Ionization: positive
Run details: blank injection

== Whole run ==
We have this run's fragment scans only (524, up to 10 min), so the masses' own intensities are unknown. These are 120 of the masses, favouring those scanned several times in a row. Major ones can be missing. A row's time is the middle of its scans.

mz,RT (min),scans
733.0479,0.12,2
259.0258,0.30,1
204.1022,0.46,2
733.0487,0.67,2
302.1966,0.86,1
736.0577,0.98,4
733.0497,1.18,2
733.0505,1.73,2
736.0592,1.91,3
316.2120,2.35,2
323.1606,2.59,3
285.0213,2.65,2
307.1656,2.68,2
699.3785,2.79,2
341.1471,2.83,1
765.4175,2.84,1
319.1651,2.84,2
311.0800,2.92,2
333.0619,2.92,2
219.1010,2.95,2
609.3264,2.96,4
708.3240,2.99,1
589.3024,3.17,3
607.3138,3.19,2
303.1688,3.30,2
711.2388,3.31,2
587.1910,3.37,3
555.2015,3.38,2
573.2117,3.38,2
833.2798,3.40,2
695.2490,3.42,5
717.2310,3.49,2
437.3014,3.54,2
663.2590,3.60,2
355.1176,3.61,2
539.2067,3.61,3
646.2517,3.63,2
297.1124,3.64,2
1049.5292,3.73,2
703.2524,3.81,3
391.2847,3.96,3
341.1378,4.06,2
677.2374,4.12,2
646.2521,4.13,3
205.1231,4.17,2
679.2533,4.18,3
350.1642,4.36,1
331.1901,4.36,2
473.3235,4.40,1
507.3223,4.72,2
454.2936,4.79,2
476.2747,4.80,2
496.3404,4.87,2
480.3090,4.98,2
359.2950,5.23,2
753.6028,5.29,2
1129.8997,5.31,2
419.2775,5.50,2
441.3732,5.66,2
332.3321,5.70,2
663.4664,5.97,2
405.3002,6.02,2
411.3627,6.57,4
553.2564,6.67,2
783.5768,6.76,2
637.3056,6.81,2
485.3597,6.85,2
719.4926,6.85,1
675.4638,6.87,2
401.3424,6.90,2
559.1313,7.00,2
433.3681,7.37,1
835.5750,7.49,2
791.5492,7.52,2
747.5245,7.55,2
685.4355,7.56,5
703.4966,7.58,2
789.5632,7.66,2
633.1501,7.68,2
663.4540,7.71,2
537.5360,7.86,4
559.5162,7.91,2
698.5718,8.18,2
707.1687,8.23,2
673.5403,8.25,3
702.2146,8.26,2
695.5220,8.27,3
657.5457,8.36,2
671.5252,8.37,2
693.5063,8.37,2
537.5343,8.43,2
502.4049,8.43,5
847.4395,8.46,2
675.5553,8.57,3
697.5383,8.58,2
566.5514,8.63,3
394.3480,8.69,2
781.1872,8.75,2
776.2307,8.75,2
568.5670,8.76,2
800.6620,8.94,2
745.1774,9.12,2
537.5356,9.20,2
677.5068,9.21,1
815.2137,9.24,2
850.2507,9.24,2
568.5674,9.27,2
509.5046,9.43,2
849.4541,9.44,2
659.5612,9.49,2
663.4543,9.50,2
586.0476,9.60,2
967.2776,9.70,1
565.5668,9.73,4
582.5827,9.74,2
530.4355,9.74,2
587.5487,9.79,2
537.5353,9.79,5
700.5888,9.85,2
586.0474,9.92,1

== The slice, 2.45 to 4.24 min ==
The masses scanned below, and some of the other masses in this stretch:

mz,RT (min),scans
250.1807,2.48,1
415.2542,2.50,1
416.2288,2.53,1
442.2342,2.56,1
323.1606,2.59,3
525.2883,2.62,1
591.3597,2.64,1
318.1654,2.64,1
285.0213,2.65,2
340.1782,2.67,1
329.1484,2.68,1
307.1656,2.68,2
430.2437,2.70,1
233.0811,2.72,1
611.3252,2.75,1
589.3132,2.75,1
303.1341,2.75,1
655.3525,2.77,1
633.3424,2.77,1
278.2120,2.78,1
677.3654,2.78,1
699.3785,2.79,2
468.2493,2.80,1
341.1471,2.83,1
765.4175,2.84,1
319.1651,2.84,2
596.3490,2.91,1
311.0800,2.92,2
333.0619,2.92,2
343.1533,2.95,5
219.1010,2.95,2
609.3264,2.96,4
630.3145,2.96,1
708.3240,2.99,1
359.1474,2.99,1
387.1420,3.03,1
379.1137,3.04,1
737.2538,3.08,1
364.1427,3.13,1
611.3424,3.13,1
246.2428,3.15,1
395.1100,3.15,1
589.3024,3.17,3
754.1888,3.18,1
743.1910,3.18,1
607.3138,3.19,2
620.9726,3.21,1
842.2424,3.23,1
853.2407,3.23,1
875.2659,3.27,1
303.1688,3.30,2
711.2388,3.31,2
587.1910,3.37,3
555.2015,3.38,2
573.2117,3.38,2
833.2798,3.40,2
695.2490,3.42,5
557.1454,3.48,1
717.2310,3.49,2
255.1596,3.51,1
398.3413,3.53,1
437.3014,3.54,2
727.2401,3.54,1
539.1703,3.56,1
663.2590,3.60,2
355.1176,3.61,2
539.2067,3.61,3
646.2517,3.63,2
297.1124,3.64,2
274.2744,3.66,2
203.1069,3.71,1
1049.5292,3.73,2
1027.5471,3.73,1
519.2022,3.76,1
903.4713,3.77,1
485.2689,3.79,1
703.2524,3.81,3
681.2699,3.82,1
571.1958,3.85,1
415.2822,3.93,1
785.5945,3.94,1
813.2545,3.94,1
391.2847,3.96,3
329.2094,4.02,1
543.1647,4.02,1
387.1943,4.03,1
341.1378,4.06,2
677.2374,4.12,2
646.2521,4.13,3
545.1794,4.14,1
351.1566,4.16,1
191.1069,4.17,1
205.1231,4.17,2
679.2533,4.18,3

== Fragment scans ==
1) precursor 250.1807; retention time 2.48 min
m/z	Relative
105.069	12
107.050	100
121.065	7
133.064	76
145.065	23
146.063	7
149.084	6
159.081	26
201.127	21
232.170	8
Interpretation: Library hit: N,O-Didesvenlafaxine; C15H23NO2; [M+H]+; CNCC(c1ccc(O)cc1)C1(O)CCCCC1. Compound class: Organic oxygen compounds / Organooxygen compounds.

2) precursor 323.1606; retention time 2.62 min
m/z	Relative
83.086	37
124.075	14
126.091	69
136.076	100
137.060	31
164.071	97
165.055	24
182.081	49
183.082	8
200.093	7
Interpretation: The ion is C16H23N2O5+. This scan alone may not settle the call. (p = 0.92)

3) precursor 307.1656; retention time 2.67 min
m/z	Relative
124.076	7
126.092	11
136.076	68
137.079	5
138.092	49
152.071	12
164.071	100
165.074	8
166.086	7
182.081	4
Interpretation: Low-mass fragments fit 152.071 C8H10NO2+, 138.092 C8H12NO+, 136.076 C8H10NO+, 126.092 C7H12NO+, 124.076 C7H10NO+. Tentative formulas, best first: C16H23N2O4+ 0.89. The first would be C16H22N2O4 as [M+H]+.

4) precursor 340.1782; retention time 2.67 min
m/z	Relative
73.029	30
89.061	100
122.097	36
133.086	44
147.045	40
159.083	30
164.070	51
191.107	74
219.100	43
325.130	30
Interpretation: Low-mass fragments fit 133.086 C6H13O3+, 122.097 C8H12N+, 73.029 C3H5O2+.

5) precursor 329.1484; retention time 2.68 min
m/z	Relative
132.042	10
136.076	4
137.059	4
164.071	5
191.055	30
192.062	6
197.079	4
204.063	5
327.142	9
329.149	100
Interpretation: Ion formula probably C16H22N2NaO4+. Another ion of the same compound would help confirm this. (p = 0.62)

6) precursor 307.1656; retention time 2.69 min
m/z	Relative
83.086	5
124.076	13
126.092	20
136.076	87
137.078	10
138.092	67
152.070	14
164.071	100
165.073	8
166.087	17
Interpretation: Ion formula probably C16H23N2O4+. This spectrum alone may not be enough to confirm it. (p = 0.55)

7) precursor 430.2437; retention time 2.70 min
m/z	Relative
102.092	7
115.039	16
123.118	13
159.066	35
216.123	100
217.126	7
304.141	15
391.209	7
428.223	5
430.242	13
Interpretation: Low-mass fragments fit 159.066 C7H11O4+, 115.039 C5H7O3+, 102.092 C5H12NO+.

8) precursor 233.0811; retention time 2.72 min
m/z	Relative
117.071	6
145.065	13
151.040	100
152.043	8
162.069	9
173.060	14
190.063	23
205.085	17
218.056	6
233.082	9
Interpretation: Mass differences fit CO to 205.085, C2H4O2 to 173.060. Ion formula probably C13H13O4+. Another ion of the same compound would help confirm this. (p = 0.80)

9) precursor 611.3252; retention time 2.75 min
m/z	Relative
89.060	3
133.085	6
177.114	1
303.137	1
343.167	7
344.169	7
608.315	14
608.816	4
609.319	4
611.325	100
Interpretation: Ion formula probably C33H45N4O7+. What was isolated is the M+2 isotope of that ion. (p = 0.69)

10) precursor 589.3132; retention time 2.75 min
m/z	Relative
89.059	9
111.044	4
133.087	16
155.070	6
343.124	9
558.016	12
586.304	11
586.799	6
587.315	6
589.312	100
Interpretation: Low-mass fragments fit 155.070 C8H11O3+, 111.044 C6H7O2+, 89.059 C4H9O2+.

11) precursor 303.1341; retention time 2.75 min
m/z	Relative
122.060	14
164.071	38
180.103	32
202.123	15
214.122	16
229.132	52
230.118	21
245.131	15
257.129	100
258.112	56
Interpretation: Likely formula C16H18N2O4 ([M+H]+, ion C16H19N2O4+). (p = 0.91).
Chance of each structure for C16H18N2O4 [M+H]+:
C=CC1=C(C)C(=CC2=C(C)C(CCC(=O)O)C(=O)N2)NC1=O, p=0.20
C=CC1=C(C)C(=O)NC1=CC1=C(C)C(CCC(=O)O)C(=O)N1, p=0.10
not listed, p=0.70

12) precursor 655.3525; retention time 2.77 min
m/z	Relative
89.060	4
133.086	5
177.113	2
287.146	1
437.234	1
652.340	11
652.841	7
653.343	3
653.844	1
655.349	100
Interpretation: Low-mass fragments fit 133.086 C6H13O3+, 89.060 C4H9O2+.

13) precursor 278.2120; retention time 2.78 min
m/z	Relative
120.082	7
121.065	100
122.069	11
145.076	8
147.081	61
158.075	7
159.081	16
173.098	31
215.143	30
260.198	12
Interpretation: The ion is C17H28NO2+. (p = 1.00) Class: Phenol ethers.

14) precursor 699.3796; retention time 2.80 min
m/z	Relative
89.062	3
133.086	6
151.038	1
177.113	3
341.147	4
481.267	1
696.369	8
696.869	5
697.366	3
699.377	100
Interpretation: Low-mass fragments fit 133.086 C6H13O3+.

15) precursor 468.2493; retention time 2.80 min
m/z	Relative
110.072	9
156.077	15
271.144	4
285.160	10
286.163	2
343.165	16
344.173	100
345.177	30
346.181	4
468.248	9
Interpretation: The ion is C26H34N3O5+. May be an in-source fragment. (p = 0.96)

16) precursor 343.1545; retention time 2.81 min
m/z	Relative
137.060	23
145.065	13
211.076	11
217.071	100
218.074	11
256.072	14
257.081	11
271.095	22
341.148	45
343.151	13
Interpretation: Likely formula C20H22O5 ([M+H]+, ion C20H23O5+). Some main peaks are unassigned, so the spectrum may be mixed.

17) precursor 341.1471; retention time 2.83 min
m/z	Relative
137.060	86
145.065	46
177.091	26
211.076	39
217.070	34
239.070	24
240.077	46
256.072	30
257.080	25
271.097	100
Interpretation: Likely formula C17H22N2O4 ([M+Na]+, ion C17H22N2NaO4+). Another ion of the same compound would help confirm this. (p = 0.80)

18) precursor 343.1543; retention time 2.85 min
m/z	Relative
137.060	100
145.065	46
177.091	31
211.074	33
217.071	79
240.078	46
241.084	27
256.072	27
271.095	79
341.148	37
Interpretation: Unassigned.

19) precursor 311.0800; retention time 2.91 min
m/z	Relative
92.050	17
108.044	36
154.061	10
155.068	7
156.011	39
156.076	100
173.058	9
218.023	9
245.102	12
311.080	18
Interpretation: [M+H]+ of C12H14N4O4S, probably Sulfadimethoxine, COc1cc(NS(=O)(=O)c2ccc(N)cc2)nc(OC)n1. (p = 0.79). Class: Benzene and substituted derivatives.
Chance of each structure for C12H14N4O4S [M+H]+:
Sulfadimethoxine, COc1cc(NS(=O)(=O)c2ccc(N)cc2)nc(OC)n1, p=0.79
sulphamoprine, COc1cc(OC)nc(NS(=O)(=O)c2ccc(N)cc2)n1, p=0.09
Sulfadoxine, COc1ncnc(NS(=O)(=O)c2ccc(N)cc2)c1OC, p=0.05
not listed, p=0.07

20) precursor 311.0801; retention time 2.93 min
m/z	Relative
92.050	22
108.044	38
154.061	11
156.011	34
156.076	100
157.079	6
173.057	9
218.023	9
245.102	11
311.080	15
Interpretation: [M+H]+ of C12H14N4O4S, probably Sulfadimethoxine, COc1cc(NS(=O)(=O)c2ccc(N)cc2)nc(OC)n1. (p = 0.79). Class: Benzene and substituted derivatives.
Chance of each structure for C12H14N4O4S [M+H]+:
Sulfadimethoxine, COc1cc(NS(=O)(=O)c2ccc(N)cc2)nc(OC)n1, p=0.79
sulphamoprine, COc1cc(OC)nc(NS(=O)(=O)c2ccc(N)cc2)n1, p=0.09
Sulfadoxine, COc1ncnc(NS(=O)(=O)c2ccc(N)cc2)c1OC, p=0.05
not listed, p=0.07

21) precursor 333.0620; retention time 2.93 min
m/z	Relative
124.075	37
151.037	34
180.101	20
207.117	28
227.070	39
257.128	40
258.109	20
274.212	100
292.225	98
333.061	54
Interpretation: Elutes with scan 19, and together they fit one molecule, C12H14N4O4S, as [M+H]+ there and [M+Na]+ here. Going by this scan only: Ion formula probably C16H13O8+. This scan alone may not settle the call. Some main peaks are unassigned, so the spectrum may be mixed.

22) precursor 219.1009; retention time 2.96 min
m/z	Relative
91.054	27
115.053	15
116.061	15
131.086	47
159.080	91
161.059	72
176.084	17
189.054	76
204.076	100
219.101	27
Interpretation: Mass differences fit C2H4O2 to 159.080. The ion is C13H15O3+. (p = 0.99)

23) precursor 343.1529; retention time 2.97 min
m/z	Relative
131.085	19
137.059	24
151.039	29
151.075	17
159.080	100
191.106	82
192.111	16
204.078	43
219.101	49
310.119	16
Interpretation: Ion formula probably C20H23O5+. This scan alone may not settle the call.

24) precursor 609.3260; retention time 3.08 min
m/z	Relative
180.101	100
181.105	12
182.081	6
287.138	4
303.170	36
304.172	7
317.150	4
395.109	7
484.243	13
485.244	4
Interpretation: Likely formula C33H44N4O7 ([M+H]+, ion C33H45N4O7+). (p = 0.86) Class: Tetrapyrroles and derivatives.

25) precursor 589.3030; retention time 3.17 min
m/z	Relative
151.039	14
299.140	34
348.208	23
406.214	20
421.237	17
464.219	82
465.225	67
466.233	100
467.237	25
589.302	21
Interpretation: Likely formula C33H40N4O6 ([M+H]+, ion C33H41N4O6+). (p = 0.85). Class: Tetrapyrroles and derivatives.
Chance of each structure for C33H40N4O6 [M+H]+:
CC=C1C(=CC2=NC(=Cc3[nH]c(CC4NC(=O)C(CC)=C4C)c(C)c3CCC(=O)O)C(CCC(=O)O)=C2C)NC(=O)C1C (in silico), p=0.13
not listed, p=0.87

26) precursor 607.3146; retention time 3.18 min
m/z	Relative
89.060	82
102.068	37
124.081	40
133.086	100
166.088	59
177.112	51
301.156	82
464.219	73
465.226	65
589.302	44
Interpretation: Ion formula probably C33H43N4O7+. (p = 0.84) Class: Tetrapyrroles and derivatives. This scan alone may not settle the call.

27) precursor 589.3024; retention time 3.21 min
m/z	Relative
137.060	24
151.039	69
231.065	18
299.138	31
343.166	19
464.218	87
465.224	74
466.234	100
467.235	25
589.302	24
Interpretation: Likely formula C33H40N4O6 ([M+H]+, ion C33H41N4O6+). (p = 0.88). Class: Tetrapyrroles and derivatives.
Chance of each structure for C33H40N4O6 [M+H]+:
C=CC1=C(C)C(CC2=NC(=Cc3[nH]c(CC4NC(=O)C(C)=C4CC)c(C)c3CCC(=O)O)C(CCC(=O)O)=C2C)NC1=O, p=0.48
not listed, p=0.52

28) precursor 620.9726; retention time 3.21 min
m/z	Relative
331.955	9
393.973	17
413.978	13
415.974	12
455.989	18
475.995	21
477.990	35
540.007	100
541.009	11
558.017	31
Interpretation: Likely inorganic or metal-containing ion. (p = 0.80)

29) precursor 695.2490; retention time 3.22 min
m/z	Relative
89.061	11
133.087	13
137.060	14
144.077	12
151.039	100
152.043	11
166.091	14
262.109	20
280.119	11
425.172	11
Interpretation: Low-mass fragments fit 144.077 C5H10N3O2+, 137.060 C8H9O2+, 133.087 C6H13O3+.

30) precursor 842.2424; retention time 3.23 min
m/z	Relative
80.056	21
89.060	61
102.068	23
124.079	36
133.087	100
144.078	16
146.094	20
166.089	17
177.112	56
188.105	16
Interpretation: Low-mass fragments fit 133.087 C6H13O3+, 89.060 C4H9O2+.

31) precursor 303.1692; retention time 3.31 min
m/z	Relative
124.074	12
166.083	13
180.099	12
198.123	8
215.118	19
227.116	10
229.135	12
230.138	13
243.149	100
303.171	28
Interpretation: Mass differences fit C2H4O2 to 243.149. Ion formula probably C17H23N2O3+. This scan alone may not settle the call.

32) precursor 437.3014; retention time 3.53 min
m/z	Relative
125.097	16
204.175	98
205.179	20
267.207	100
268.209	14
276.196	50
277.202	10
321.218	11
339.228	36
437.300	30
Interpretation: Ion formula probably C24H41N2O5+. (p = 0.64)

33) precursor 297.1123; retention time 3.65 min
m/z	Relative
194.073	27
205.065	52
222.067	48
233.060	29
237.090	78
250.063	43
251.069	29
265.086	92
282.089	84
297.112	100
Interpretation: Mass differences fit CH4O to 265.086. Likely formula C18H16O4 ([M+H]+, ion C18H17O4+). (p = 0.77).
Chance of each structure for C18H16O4 [M+H]+:
5-(4-hydroxy-3-methoxyphenyl)-3-methoxynaphthalen-2-ol, COc1cc(-c2cccc3cc(O)c(OC)cc23)ccc1O, p=0.37
Dehydroxymethylailanthoidol, C=Cc1cc(OC)c2oc(-c3ccc(O)c(OC)c3)cc2c1, p=0.11
8-(4-hydroxy-3-methoxyphenyl)-3-methoxynaphthalen-2-ol, COc1cc(-c2cccc3cc(OC)c(O)cc23)ccc1O, p=0.09
COc1ccc(C=Cc2cc(OC)c3ccoc3c2)cc1O, p=0.05
COc1ccc(C=Cc2cc(OC)c3occc3c2)cc1O, p=0.05
not listed, p=0.33

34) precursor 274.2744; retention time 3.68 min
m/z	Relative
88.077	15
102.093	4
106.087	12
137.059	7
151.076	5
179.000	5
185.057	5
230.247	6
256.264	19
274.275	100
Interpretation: Mass differences fit H2O to 256.264. Likely formula C16H35NO2 ([M+H]+, ion C16H36NO2+).

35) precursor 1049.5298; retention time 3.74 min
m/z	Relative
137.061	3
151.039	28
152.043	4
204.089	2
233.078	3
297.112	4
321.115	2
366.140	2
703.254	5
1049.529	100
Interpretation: Likely formula C52H82O20 ([M+Na]+, ion C52H82NaO20+). Another ion of the same compound would help confirm this. (p = 0.89)

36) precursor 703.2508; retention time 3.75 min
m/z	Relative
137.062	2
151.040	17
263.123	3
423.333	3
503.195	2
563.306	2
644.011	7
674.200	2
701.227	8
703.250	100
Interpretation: Ion formula probably C40H40NaO10+. This scan alone may not settle the call.

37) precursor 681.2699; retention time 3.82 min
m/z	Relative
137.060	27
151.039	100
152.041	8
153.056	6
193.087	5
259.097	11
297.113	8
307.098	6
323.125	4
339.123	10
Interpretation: [M+H]+ of C40H40O10; best candidate, uncertain: Ramonanin B, (rel)-, C=C1C(c2ccc(O)c(OC)c2)OC(c2ccc(O)c(OC)c2)C12CCC1=C(C2)C(c2ccc(O)c(OC)c2)OC1c1ccc(O)c(OC)c1. (p = 0.67).
Chance of each structure for C40H40O10 [M+H]+:
Ramonanin B, (rel)-, C=C1C(c2ccc(O)c(OC)c2)OC(c2ccc(O)c(OC)c2)C12CCC1=C(C2)C(c2ccc(O)c(OC)c2)OC1c1ccc(O)c(OC)c1, p=0.67
not listed, p=0.33

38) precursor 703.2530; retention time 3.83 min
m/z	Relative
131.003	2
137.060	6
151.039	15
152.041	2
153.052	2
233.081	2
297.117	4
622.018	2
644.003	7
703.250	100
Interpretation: Appears at about the same time as scan 37, and together they fit one molecule, C40H40O10, as [M+H]+ there and [M+Na]+ here. So this ion is probably C40H40NaO10+.
Chance of each structure for C40H40O10 [M+Na]+:
Ramonanin B, (rel)-, C=C1C(c2ccc(O)c(OC)c2)OC(c2ccc(O)c(OC)c2)C12CCC1=C(C2)C(c2ccc(O)c(OC)c2)OC1c1ccc(O)c(OC)c1, p=0.43
C=C1C(c2ccc(O)c(OC)c2)OC(c2ccc(O)c(OC)c2)C12CCC1=C(C2)C(c2ccc(O)c(CO)c2)OC1c1ccc(O)c(CO)c1, p=0.04
not listed, p=0.53

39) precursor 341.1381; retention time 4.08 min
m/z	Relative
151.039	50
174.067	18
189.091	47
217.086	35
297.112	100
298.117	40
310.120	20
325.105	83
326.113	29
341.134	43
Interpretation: [M+H]+ of C20H20O5; best candidate, uncertain: alpha-guaiaconic acid, COc1cc(-c2oc(-c3ccc(O)c(OC)c3)c(C)c2C)ccc1O. (p = 0.65).
Chance of each structure for C20H20O5 [M+H]+:
alpha-guaiaconic acid, COc1cc(-c2oc(-c3ccc(O)c(OC)c3)c(C)c2C)ccc1O, p=0.65
COc1ccc(-c2oc(-c3ccc(OC)c(O)c3)c(C)c2C)cc1O, p=0.08
COC=Cc1cc(OC)c2oc(-c3ccc(O)c(OC)c3)c(C)c2c1, p=0.06
COc1cc(-c2oc(C)c(-c3ccc(O)c(OC)c3)c2C)ccc1O, p=0.04
not listed, p=0.17

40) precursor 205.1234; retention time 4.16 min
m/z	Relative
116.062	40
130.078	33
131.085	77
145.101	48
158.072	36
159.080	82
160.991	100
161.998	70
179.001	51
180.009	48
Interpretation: Ion formula probably C13H17O2+. (p = 0.89)

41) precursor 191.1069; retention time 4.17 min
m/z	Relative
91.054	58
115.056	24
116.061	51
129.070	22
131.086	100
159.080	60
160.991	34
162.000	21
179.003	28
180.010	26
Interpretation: The ion is C12H15O2+. (p = 0.99)

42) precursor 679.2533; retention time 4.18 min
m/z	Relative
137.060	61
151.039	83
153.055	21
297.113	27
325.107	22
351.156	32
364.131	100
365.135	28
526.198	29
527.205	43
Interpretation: Low-mass fragments fit 153.055 C8H9O3+. Tentative formulas, best first: C26H44N2NaO17+ 0.08.

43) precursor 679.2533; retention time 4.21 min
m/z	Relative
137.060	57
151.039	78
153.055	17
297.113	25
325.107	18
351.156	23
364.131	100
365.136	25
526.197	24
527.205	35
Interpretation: Low-mass fragments fit 153.055 C8H9O3+, 137.060 C8H9O2+. Tentative formulas, best first: C38H40NaO10+ 0.13.

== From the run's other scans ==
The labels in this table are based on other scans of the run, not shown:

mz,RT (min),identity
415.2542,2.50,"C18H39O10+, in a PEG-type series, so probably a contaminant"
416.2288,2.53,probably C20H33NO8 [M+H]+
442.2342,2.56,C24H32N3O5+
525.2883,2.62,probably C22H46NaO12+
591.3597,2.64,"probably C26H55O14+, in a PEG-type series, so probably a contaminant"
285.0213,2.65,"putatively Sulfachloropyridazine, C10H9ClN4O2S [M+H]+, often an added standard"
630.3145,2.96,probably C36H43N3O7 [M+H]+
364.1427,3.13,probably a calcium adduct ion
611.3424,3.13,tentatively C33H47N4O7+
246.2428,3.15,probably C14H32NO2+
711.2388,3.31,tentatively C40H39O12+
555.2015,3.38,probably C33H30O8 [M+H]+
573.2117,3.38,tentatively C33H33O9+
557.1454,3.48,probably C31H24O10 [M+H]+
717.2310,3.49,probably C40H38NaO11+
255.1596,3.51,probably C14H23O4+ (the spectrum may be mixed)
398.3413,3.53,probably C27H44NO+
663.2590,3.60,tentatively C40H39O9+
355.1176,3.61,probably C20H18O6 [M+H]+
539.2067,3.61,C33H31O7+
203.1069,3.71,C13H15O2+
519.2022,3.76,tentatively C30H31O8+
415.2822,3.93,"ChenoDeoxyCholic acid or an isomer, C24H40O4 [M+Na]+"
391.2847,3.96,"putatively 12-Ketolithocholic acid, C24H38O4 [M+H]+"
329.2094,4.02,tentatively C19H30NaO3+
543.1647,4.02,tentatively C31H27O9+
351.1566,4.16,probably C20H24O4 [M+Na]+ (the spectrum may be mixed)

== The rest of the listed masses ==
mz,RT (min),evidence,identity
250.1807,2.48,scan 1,"putatively N,O-Didesvenlafaxine, C15H23NO2 [M+H]+"
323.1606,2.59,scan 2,probably C16H23N2O5+
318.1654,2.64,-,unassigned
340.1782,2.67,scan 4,unassigned
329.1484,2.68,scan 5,tentatively C16H22N2NaO4+
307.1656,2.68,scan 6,tentatively C16H23N2O4+
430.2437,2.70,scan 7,unassigned
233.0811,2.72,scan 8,tentatively C13H13O4+
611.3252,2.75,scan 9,perhaps an isotope peak of C33H45N4O7+
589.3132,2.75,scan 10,unassigned
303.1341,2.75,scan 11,probably C16H18N2O4 [M+H]+
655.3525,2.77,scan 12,unassigned
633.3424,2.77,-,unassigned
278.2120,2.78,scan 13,C17H28NO2+
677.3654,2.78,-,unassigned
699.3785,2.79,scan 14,unassigned
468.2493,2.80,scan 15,probably C26H34N3O5+
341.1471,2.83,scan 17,probably C17H22N2O4 [M+Na]+
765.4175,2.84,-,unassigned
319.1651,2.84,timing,probably [M+H]+ of the molecule that gives 341.1471 (C17H22N2O4)
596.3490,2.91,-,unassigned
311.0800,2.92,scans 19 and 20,"likely Sulfadimethoxine, C12H14N4O4S [M+H]+, often an added standard"
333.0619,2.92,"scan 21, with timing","tentatively C16H13O8+ (the spectrum may be mixed), though it may just be [M+Na]+ of the molecule that gives 311.0800 (likely Sulfadimethoxine), often an added standard"
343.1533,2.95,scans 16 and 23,probably C20H22O5 [M+H]+ (the spectrum may be mixed)
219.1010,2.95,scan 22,C13H15O3+
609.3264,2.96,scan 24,probably C33H44N4O7 [M+H]+
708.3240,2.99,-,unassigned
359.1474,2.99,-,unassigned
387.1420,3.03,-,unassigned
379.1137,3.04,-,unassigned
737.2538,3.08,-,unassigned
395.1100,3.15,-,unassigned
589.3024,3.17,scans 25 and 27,probably C33H40N4O6 [M+H]+
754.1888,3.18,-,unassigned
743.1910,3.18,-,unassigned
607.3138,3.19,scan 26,tentatively C33H43N4O7+
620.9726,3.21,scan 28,probably an inorganic or metal-containing ion
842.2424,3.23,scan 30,unassigned
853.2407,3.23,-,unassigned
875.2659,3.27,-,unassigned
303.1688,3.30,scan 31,tentatively C17H23N2O3+
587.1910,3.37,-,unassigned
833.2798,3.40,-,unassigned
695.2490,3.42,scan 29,unassigned
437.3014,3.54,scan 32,tentatively C24H41N2O5+
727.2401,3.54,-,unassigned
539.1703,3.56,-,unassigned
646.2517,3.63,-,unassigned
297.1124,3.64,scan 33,probably C18H16O4 [M+H]+
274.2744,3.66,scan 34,probably C16H35NO2 [M+H]+
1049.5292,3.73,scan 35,probably C52H82O20 [M+Na]+
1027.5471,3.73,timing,probably [M+H]+ of the molecule that gives 1049.5292 (C52H82O20)
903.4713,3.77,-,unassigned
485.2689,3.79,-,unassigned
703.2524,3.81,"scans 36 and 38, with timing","probably [M+Na]+ of the molecule that gives 681.2699 (tentatively Ramonanin B, (rel)-)"
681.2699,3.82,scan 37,"tentatively Ramonanin B, (rel)-, C40H40O10 [M+H]+"
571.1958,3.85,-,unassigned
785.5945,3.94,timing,probably [2M+H]+ of the molecule that gives 415.2822 (ChenoDeoxyCholic acid or an isomer)
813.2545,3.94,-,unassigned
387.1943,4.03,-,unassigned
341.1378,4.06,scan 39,"tentatively alpha-guaiaconic acid, C20H20O5 [M+H]+"
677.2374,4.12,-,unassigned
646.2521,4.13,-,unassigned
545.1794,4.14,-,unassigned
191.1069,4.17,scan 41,C12H15O2+
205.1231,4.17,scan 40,tentatively C13H17O2+
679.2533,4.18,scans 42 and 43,unassigned

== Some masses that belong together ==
- At 2.83 min, 2 masses probably come from one molecule, C17H22N2O4: 341.1471 [M+Na]+ and 319.1651 [M+H]+.
- At 3.73 min, 2 masses probably come from one molecule, C52H82O20: 1049.5292 [M+Na]+ and 1027.5471 [M+H]+.
- At 3.82 min, 2 masses probably come from one molecule, tentatively Ramonanin B, (rel)- (C40H40O10): 681.2699 [M+H]+ and 703.2524 [M+Na]+.
- At 3.93 min, 2 masses probably come from one molecule, ChenoDeoxyCholic acid or an isomer (C24H40O4): 415.2822 [M+Na]+ and 785.5945 [2M+H]+.